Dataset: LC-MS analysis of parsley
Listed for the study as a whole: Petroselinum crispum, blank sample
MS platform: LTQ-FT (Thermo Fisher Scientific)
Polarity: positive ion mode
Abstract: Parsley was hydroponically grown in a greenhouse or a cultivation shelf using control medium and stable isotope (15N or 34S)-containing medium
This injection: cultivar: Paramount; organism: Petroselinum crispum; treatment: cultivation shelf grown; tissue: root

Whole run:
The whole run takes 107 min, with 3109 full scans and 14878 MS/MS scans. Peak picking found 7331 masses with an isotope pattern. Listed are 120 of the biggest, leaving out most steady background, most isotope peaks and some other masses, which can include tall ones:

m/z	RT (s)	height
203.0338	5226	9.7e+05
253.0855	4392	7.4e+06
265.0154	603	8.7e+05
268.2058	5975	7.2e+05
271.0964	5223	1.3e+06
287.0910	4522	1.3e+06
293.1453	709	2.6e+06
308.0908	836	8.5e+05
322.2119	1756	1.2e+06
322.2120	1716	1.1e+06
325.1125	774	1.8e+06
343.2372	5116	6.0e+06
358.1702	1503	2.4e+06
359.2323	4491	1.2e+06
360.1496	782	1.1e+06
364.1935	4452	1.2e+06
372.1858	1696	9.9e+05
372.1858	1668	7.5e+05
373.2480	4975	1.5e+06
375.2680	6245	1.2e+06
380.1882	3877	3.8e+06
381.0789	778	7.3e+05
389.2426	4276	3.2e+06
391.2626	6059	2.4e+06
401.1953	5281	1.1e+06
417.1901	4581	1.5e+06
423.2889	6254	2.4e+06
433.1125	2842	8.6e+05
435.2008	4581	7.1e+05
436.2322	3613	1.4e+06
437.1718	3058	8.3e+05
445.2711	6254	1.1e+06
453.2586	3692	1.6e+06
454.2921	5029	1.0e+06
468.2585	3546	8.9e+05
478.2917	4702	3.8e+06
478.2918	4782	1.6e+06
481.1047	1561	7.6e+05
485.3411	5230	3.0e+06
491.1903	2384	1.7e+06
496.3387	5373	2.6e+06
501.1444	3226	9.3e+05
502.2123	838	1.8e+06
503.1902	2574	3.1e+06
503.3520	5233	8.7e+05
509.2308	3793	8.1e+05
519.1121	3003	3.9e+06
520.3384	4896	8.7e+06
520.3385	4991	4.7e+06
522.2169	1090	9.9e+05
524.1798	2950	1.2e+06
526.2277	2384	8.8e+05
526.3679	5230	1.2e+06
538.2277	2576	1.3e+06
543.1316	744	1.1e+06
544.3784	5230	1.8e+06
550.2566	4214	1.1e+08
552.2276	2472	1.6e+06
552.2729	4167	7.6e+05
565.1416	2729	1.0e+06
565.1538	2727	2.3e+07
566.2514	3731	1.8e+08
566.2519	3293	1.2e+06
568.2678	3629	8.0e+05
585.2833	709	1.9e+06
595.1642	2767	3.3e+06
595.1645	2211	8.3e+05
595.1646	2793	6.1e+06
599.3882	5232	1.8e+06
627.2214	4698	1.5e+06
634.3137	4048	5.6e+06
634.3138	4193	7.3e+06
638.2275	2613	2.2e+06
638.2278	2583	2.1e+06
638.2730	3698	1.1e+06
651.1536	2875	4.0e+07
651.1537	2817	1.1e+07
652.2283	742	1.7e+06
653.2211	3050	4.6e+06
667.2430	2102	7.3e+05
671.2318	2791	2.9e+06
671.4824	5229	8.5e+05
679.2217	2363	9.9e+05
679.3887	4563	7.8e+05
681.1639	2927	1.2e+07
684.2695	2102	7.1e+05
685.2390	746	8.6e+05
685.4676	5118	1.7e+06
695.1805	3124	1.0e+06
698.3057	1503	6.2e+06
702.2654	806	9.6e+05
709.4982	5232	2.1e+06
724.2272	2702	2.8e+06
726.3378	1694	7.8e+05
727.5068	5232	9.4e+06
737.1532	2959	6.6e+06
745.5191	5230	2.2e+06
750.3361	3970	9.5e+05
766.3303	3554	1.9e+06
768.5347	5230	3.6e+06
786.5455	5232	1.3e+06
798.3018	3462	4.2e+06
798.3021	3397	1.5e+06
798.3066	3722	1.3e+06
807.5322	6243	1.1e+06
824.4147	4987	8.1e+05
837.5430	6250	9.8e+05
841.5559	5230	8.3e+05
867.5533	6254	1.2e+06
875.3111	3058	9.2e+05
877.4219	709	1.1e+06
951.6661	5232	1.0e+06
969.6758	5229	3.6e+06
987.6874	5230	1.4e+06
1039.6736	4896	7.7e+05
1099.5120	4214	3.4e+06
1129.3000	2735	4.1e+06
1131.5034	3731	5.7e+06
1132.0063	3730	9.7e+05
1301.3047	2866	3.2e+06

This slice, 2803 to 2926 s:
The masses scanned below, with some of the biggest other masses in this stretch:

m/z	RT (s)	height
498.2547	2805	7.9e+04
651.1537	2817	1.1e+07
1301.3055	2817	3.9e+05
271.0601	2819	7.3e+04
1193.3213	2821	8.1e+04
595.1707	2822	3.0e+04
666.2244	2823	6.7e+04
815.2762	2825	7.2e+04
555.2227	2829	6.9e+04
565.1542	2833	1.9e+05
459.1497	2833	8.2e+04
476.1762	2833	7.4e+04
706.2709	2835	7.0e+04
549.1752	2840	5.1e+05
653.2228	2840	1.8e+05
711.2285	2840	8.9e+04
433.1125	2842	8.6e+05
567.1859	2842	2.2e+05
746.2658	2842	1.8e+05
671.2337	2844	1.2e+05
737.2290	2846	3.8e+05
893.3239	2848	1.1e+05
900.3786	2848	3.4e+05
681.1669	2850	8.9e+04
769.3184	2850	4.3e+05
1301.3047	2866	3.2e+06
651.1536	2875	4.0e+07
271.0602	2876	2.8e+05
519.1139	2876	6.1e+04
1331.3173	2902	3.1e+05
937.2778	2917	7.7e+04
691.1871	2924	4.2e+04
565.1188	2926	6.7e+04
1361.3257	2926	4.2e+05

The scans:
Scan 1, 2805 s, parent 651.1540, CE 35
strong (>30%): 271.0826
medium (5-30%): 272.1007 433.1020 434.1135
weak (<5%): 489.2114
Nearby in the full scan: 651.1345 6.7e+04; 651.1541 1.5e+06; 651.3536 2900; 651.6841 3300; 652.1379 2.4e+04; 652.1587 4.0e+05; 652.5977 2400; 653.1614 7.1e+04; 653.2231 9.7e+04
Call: Tentative composition C29H31O17+. A better scan would help confirm this.

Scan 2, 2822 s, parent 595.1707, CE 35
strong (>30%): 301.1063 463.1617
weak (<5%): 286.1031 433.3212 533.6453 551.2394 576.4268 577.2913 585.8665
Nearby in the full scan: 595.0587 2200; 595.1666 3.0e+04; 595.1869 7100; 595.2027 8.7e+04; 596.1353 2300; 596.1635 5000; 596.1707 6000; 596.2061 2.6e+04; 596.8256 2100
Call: Candidate ion formulas, none certain: C33H27N2O9+, score 0.10. The spectrum may be mixed.

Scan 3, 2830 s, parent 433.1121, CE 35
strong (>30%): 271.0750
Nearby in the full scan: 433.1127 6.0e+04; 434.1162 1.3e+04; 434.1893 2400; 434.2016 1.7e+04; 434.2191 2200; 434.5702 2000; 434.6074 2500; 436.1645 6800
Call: Tentative composition C21H21O10+. May be an in-source fragment. Estimated probability 0.71.
Peak assignments: 271.0750 = C19H11O2+

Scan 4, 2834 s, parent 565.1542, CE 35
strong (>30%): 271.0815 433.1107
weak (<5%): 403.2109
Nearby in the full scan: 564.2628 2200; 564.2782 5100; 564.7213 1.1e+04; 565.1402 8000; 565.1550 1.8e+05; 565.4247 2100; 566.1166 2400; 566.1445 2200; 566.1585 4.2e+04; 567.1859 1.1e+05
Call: Tentative composition C26H29O14+. Estimated probability 0.72.
Peak assignments: 271.0815 = C12H15O7+

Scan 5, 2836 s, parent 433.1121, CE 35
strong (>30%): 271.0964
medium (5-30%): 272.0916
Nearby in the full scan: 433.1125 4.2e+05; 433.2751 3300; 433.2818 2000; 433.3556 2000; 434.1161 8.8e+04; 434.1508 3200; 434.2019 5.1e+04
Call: Tentative composition C21H21O10+. May be an in-source fragment. Estimated probability 0.71.
Peak assignments: 271.0964 = C16H15O4+

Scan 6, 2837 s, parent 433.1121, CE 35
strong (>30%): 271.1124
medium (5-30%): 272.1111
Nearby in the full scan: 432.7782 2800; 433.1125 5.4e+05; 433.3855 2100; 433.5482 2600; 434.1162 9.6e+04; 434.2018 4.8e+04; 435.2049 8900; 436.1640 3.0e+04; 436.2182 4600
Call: Tentative composition C21H21O10+. May be an in-source fragment. Estimated probability 0.71.

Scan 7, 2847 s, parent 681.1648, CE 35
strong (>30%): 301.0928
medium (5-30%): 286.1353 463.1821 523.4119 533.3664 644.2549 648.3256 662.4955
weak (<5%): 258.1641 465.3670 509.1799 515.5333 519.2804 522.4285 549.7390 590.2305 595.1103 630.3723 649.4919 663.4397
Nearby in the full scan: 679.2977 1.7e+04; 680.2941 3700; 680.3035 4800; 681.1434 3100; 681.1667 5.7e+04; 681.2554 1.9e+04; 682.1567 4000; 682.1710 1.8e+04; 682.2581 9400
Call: Candidate ion formulas, none certain: C30H33O18+, score 0.58. The first would be C30H32O18 as [M+H]+.

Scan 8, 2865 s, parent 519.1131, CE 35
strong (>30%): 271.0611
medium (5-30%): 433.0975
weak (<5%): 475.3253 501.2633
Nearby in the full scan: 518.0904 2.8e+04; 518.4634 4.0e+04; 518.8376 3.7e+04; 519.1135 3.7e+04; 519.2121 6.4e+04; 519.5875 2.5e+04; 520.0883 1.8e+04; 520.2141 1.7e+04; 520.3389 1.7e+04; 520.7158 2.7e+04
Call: Tentative composition C24H23O13+. A better scan would help confirm this. Estimated probability 0.76. The spectrum may be mixed.
Peak assignments: 271.0611 = C15H11O5+
Ranked candidates: 0.13 Malonylgenistin, O=C(O)CC(=O)OCC1OC(Oc2cc(O)c3c(=O)c(-c4ccc(O)cc4)coc3c2)C(O)C(O)C1O as [M+H]+; 0.07 O=C(O)CC(=O)OCC1OC(Oc2cc(O)c3c(=O)cc(-c4ccc(O)cc4)oc3c2)C(O)C(O)C1O as [M+H]+; 0.06 Pelargonidin 3-O-(6-O-malonyl-glucoside), O=C(O)CC(=O)OCC1OC(Oc2cc3c(O)cc(O)cc3[o+]c2-c2ccc(O)cc2)C(O)C(O)C1O as [M]+; 0.74 none of these

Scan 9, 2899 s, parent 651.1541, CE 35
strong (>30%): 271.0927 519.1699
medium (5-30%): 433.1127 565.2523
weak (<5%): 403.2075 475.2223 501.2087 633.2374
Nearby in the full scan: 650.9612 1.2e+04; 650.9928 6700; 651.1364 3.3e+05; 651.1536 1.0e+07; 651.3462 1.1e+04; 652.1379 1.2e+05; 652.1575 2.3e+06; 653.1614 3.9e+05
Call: Composition C29H31O17+; not identified further. A better scan would help confirm this. Much of the strong signal is not assigned to this ion.

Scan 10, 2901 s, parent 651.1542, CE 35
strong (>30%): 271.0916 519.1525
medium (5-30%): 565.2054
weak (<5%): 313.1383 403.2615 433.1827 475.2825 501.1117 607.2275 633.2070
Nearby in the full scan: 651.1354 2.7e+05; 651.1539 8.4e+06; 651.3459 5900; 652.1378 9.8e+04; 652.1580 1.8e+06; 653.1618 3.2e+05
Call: Composition C29H31O17+; not identified further. A better scan would help confirm this. Much of the strong signal is not assigned to this ion.

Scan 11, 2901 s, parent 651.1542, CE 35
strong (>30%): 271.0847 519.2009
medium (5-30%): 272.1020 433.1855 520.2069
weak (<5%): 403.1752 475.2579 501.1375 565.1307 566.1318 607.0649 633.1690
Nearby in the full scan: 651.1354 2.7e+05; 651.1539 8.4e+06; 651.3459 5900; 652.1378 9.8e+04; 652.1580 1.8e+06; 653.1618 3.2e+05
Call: Composition C29H31O17+; not identified further. A better scan would help confirm this. Much of the strong signal is not assigned to this ion.

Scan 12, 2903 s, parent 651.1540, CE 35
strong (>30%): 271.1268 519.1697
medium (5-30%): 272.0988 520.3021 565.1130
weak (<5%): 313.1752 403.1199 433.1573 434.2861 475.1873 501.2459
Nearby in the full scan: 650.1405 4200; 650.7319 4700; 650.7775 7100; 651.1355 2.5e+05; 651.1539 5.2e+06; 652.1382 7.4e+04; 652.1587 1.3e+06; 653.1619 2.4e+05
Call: Composition C29H31O17+; not identified further. A better scan would help confirm this. Much of the strong signal is not assigned to this ion.

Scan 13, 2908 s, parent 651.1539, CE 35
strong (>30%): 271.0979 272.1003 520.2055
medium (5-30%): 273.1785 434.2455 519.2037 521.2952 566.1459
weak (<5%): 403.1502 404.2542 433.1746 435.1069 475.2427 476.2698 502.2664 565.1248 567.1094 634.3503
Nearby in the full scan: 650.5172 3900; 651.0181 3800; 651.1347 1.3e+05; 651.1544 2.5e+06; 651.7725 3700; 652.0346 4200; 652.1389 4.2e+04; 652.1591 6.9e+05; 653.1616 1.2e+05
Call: Composition C29H31O17+; not identified further. A better scan would help confirm this. Much of the strong signal is not assigned to this ion.

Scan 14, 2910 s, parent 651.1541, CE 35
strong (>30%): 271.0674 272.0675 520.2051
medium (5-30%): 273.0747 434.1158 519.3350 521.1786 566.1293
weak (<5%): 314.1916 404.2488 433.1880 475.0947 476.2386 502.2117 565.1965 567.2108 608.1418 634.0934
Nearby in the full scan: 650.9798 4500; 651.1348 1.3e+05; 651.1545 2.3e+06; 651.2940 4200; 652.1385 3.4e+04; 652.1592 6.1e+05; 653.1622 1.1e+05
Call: Composition C29H31O17+; not identified further. A better scan would help confirm this.

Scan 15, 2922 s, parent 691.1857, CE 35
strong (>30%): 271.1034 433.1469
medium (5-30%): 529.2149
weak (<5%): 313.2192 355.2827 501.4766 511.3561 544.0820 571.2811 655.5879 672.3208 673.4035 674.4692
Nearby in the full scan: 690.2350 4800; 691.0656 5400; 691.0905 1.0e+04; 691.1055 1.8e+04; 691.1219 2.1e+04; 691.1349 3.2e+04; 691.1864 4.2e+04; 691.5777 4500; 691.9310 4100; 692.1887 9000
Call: Candidate ion formulas, none certain: C22H40N2NaO19S+, score 0.11. The spectrum may be mixed.

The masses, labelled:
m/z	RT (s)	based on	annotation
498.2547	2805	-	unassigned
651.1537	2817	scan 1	tentatively C29H31O17+
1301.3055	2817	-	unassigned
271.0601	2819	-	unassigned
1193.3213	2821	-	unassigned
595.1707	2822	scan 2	unassigned
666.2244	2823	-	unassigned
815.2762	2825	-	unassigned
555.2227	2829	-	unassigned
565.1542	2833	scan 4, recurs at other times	tentatively C26H29O14+ (perhaps background, or a peak's tail)
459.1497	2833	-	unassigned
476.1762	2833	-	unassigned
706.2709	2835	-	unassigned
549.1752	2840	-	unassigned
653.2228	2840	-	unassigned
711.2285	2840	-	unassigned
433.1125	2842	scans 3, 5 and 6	tentatively C21H21O10+
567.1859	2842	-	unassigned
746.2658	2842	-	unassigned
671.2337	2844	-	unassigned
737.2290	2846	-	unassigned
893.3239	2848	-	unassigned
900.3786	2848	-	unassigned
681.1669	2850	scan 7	unassigned
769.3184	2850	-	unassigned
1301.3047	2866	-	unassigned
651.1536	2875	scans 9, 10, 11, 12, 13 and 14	probably C29H31O17+ (the spectrum may be mixed)
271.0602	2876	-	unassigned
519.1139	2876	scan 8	tentatively C24H23O13+ (the spectrum may be mixed)
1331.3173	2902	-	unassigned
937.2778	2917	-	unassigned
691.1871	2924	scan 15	unassigned
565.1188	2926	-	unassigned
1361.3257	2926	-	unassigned